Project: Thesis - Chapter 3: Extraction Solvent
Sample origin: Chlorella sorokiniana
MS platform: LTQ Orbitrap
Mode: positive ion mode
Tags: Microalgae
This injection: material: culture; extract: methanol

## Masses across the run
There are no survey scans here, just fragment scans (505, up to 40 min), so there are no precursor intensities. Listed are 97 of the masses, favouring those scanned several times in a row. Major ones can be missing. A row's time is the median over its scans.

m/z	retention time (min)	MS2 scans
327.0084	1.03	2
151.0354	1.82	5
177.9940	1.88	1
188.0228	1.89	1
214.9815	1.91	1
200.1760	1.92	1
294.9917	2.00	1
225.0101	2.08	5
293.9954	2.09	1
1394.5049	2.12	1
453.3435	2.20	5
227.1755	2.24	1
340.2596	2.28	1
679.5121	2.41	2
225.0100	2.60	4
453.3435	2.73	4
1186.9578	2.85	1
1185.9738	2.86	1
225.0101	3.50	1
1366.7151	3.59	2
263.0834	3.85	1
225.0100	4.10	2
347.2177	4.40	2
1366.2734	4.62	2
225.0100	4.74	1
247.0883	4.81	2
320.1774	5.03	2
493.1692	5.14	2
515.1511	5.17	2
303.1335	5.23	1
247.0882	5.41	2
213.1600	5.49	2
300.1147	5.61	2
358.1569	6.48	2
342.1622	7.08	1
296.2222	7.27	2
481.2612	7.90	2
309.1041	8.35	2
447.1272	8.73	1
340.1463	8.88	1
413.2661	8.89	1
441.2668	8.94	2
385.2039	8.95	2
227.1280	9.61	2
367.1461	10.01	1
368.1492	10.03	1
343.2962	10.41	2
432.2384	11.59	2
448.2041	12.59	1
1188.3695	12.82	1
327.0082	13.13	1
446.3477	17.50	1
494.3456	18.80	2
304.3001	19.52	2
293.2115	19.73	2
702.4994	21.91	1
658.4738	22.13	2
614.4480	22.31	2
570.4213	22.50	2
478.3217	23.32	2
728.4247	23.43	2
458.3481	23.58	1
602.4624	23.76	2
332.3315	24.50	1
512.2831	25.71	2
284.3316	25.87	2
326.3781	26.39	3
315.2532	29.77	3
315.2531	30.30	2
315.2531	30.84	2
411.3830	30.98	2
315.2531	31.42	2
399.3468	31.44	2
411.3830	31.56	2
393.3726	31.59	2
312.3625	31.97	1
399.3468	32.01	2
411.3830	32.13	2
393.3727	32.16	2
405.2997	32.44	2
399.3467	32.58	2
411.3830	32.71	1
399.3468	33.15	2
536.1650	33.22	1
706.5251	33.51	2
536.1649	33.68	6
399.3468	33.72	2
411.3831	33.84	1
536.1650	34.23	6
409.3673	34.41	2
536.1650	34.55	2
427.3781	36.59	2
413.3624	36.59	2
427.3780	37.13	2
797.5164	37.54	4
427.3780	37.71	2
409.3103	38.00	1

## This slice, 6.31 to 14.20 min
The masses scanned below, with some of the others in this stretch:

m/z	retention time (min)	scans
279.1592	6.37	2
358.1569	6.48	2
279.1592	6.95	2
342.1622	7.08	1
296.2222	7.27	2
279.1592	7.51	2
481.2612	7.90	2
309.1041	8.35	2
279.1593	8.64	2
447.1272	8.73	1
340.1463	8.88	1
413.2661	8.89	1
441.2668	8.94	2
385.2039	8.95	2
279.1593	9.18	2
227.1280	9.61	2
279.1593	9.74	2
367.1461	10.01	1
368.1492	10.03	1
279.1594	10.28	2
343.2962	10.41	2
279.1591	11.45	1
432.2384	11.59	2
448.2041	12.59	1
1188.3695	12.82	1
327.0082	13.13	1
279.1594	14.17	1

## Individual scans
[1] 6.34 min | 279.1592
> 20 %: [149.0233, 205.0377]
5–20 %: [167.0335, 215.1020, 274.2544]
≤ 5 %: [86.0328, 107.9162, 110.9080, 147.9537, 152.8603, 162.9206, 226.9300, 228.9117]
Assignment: C16H23O4+; most likely C16H22O4 as [M+H]+. No structure assigned. Confidence 0.71. Class: Benzene and substituted derivatives.
Annotated peaks: 167.0335 = C8H7O4+ (loss of C8H16)

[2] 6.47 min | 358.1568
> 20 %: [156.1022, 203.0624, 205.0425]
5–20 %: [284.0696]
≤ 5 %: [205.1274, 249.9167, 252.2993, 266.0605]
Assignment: By mass alone: 156.1022 C8H14NO2+. Tentative formulas, best first: C20H25NO3P+, score 0.36. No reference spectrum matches.

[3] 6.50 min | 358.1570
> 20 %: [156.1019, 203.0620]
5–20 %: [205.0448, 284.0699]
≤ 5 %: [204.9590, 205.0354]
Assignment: By mass alone: 156.1019 C8H14NO2+. Tentative formulas, best first: C20H25NO3P+, score 0.10. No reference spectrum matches.

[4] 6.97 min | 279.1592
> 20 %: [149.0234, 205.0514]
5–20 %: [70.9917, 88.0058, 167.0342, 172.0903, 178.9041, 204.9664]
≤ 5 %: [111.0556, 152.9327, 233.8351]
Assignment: Best ion formula, uncertain: C16H23O4+. Confidence 0.58. Class: Benzene and substituted derivatives.
Annotated peaks: 167.0342 = C8H7O4+ (loss of C8H16)
Ranked candidates for C16H22O4 [M+H]+: Diisobutyl phthalate, CC(C)COC(=O)c1ccccc1C(=O)OCC(C)C, p=0.14; other, p=0.86

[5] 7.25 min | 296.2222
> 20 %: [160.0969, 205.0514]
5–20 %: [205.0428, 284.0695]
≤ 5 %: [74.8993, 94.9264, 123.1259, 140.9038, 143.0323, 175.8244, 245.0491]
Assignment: By mass alone: 160.0969 C7H14NO3+. Tentative formulas, best first: C17H30NO3+, score 0.09. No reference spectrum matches.

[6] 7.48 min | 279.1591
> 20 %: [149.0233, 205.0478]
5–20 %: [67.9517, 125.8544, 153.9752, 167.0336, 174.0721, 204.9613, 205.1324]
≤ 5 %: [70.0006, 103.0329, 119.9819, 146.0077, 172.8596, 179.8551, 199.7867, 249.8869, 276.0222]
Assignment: C16H23O4+; most likely C16H22O4 as [M+H]+. No structure assigned. Confidence 0.73. Class: Benzene and substituted derivatives.
Annotated peaks: 167.0336 = C8H7O4+ (loss of C8H16)

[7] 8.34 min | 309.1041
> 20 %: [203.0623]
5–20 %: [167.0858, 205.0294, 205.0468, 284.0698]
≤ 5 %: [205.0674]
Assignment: By mass alone: 167.0858 C13H11+. Tentative formulas, best first: C19H18O2P+, score 0.14. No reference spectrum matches.

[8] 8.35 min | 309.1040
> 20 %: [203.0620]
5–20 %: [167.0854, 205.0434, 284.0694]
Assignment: Tentative formulas, best first: C19H18O2P+, score 0.22. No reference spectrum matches.

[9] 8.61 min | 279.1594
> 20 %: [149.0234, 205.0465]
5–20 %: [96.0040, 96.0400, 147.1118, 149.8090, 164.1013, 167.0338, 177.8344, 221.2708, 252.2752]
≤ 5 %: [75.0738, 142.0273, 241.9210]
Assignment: C16H23O4+; most likely C16H22O4 as [M+H]+. No structure assigned. This scan alone may not settle the call. Confidence 0.90.
Annotated peaks: 167.0338 = C8H7O4+ (loss of C8H16)
Ranked candidates for C16H22O4 [M+H]+: Dibutyl phthalate, CCCCOC(=O)c1ccccc1C(=O)OCCCC, p=0.27; Diisobutyl phthalate, CC(C)COC(=O)c1ccccc1C(=O)OCC(C)C, p=0.09; di-sec-butyl phthalate, CCC(C)OC(=O)c1ccccc1C(=O)OC(C)CC, p=0.03; MEHP, CCCCC(CC)COC(=O)c1ccccc1C(=O)O, p=0.03; other, p=0.58

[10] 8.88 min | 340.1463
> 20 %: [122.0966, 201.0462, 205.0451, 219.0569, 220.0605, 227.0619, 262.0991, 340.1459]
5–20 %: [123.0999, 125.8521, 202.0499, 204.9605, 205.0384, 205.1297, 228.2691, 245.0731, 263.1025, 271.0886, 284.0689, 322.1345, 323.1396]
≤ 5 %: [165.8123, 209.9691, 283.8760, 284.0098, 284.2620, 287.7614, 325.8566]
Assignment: Neutral losses: C6H6 to 262.0991. Tentative formulas, best first: C20H23NO2P+, score 0.72; C21H23ClNO+, score 0.09. The first would be C20H22NO2P as [M+H]+. Under C20H23NO2P+: peaks explained: 271.0886 C16H16O2P+, 262.0991 C14H17NO2P+, 245.0731 C14H14O2P+, 219.0569 C12H12O2P+. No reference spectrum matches.

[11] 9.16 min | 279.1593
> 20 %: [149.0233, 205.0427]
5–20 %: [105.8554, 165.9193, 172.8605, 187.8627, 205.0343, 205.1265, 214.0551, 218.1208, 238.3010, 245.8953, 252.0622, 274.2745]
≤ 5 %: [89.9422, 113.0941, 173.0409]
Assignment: Composition C16H23O4+; not identified further. Confidence 0.93. Class: Benzene and substituted derivatives. This scan alone may not settle the call.
Ranked candidates for C16H22O4 [M+H]+: Dibutyl phthalate, CCCCOC(=O)c1ccccc1C(=O)OCCCC, p=0.09; Diisobutyl phthalate, CC(C)COC(=O)c1ccccc1C(=O)OCC(C)C, p=0.03; other, p=0.88

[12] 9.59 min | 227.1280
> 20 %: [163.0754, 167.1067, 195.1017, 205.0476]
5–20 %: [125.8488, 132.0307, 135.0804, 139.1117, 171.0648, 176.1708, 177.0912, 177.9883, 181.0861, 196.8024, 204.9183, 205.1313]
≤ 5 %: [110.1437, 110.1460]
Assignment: Best ion formula, uncertain: C12H19O4+. Confidence 0.71.
Annotated peaks: 135.0804 = C9H11O+ (loss of C3H8O3); 139.1117 = C9H15O+ (loss of C3H4O3); 163.0754 = C10H11O2+; 167.1067 = C10H15O2+ (loss of C2H4O2); 171.0648 = C8H11O4+ (loss of C4H8); 177.0912 = C11H13O2+; 181.0861 = C10H13O3+ (loss of C2H6O); 195.1017 = C11H15O3+ (loss of CH4O)
Ranked candidates for C12H18O4 [M+H]+: dimethyl bicyclo[2.2.2]octane-1,4-dicarboxylate, COC(=O)C12CCC(C(=O)OC)(CC1)CC2, p=0.11; dimethyl 1-methylbicyclo[4.1.0]heptane-7,7-dicarboxylate, COC(=O)C1(C(=O)OC)C2CCCCC21C, p=0.05; other, p=0.84

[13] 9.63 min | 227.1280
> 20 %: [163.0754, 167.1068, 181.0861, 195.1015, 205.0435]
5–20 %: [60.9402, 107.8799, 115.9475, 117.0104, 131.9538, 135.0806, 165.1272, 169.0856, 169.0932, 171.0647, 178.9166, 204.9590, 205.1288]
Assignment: Best ion formula, uncertain: C12H19O4+. Confidence 0.68.
Annotated peaks: 135.0806 = C9H11O+ (loss of C3H8O3); 163.0754 = C10H11O2+; 165.1272 = C11H17O+ (loss of CH2O3); 167.1068 = C10H15O2+ (loss of C2H4O2); 169.0856 = C9H13O3+ (loss of C3H6O); 171.0647 = C8H11O4+ (loss of C4H8); 181.0861 = C10H13O3+ (loss of C2H6O); 195.1015 = C11H15O3+ (loss of CH4O)

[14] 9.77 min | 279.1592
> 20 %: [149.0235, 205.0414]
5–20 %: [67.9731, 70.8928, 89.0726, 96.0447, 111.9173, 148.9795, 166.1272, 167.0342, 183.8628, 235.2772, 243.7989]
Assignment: C16H23O4+; most likely C16H22O4 as [M+H]+. No structure assigned. Confidence 0.87. Class: Benzene and substituted derivatives. This scan alone may not settle the call.
Annotated peaks: 167.0342 = C8H7O4+ (loss of C8H16)
Ranked candidates for C16H22O4 [M+H]+: Dibutyl phthalate, CCCCOC(=O)c1ccccc1C(=O)OCCCC, p=0.25; Diisobutyl phthalate, CC(C)COC(=O)c1ccccc1C(=O)OCC(C)C, p=0.08; di-sec-butyl phthalate, CCC(C)OC(=O)c1ccccc1C(=O)OC(C)CC, p=0.03; MEHP, CCCCC(CC)COC(=O)c1ccccc1C(=O)O, p=0.03; other, p=0.61

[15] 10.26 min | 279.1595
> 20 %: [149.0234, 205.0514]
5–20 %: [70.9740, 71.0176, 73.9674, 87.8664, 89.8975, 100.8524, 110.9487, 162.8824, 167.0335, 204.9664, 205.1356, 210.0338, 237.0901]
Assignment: C16H23O4+; most likely C16H22O4 as [M+H]+. No structure assigned. Confidence 0.87. Class: Benzene and substituted derivatives. This scan alone may not settle the call.
Annotated peaks: 167.0335 = C8H7O4+ (loss of C8H16)
Ranked candidates for C16H22O4 [M+H]+: Dibutyl phthalate, CCCCOC(=O)c1ccccc1C(=O)OCCCC, p=0.25; Diisobutyl phthalate, CC(C)COC(=O)c1ccccc1C(=O)OCC(C)C, p=0.08; di-sec-butyl phthalate, CCC(C)OC(=O)c1ccccc1C(=O)OC(C)CC, p=0.03; MEHP, CCCCC(CC)COC(=O)c1ccccc1C(=O)O, p=0.03; other, p=0.61

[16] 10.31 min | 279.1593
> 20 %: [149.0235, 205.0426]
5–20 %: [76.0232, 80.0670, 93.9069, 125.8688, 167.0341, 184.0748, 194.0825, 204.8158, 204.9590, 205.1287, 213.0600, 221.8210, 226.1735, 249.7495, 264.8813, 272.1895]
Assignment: C16H23O4+; most likely C16H22O4 as [M+H]+. No structure assigned. Confidence 0.88. Class: Benzene and substituted derivatives. This scan alone may not settle the call.
Annotated peaks: 167.0341 = C8H7O4+ (loss of C8H16)
Ranked candidates for C16H22O4 [M+H]+: Dibutyl phthalate, CCCCOC(=O)c1ccccc1C(=O)OCCCC, p=0.25; Diisobutyl phthalate, CC(C)COC(=O)c1ccccc1C(=O)OCC(C)C, p=0.08; di-sec-butyl phthalate, CCC(C)OC(=O)c1ccccc1C(=O)OC(C)CC, p=0.03; MEHP, CCCCC(CC)COC(=O)c1ccccc1C(=O)O, p=0.03; other, p=0.61

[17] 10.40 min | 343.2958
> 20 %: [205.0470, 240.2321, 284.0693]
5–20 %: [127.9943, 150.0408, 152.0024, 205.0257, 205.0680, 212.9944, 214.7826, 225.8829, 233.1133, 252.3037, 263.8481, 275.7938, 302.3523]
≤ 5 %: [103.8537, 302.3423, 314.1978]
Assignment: Best ion formula, uncertain: C19H39N2O3+. This scan alone may not settle the call. Confidence 0.64.
Annotated peaks: 240.2321 = C15H30NO+ (loss of C4H9NO2)

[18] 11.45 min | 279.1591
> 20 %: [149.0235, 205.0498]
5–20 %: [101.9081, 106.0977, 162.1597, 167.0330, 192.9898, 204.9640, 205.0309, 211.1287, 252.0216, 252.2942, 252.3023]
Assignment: Best ion formula, uncertain: C16H23O4+. Confidence 0.53. Class: Benzene and substituted derivatives.
Annotated peaks: 167.0330 = C8H7O4+ (loss of C8H16)

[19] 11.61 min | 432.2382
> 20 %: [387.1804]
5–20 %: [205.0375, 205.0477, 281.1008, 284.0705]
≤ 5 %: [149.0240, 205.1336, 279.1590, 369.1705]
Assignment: Neutral losses: C2H7N to 387.1804. Formula: undetermined. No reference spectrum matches.

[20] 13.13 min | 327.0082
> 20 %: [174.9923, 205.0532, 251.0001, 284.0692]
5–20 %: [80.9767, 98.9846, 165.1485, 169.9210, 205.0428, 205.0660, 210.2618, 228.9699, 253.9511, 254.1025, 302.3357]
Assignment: Best ion formula, uncertain: C9H19Cl3O4P+. This scan alone may not settle the call.

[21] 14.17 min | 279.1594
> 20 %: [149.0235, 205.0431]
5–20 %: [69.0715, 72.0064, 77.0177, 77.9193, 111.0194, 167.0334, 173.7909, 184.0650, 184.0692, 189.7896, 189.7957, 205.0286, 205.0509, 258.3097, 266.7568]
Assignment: Best ion formula, uncertain: C16H23O4+. Confidence 0.71. Class: Benzene and substituted derivatives.
Annotated peaks: 167.0334 = C8H7O4+ (loss of C8H16)

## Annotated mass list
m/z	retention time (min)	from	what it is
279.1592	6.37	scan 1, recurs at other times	probably C16H22O4 [M+H]+ (perhaps background, or a peak's tail)
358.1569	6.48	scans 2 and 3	unknown
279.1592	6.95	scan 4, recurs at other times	tentatively C16H23O4+ (perhaps background, or a peak's tail)
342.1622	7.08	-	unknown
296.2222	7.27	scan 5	unknown
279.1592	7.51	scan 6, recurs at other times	probably C16H22O4 [M+H]+ (perhaps background, or a peak's tail)
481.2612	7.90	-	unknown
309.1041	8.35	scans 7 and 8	unknown
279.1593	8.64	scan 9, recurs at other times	probably C16H22O4 [M+H]+ (perhaps background, or a peak's tail)
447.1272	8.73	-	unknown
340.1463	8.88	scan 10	unknown
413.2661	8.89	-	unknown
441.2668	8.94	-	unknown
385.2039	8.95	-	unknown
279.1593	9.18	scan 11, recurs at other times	probably C16H23O4+ (perhaps background, or a peak's tail)
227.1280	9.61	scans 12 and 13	tentatively C12H19O4+
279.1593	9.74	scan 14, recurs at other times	probably C16H22O4 [M+H]+ (perhaps background, or a peak's tail)
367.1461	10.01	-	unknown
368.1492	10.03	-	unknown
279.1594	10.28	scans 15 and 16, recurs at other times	probably C16H22O4 [M+H]+ (perhaps background, or a peak's tail)
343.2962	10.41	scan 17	tentatively C19H39N2O3+
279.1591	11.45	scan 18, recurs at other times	tentatively C16H23O4+ (perhaps background, or a peak's tail)
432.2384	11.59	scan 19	unknown
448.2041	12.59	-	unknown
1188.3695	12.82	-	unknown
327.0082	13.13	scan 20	tentatively C9H19Cl3O4P+
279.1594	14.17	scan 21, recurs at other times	tentatively C16H23O4+ (perhaps background, or a peak's tail)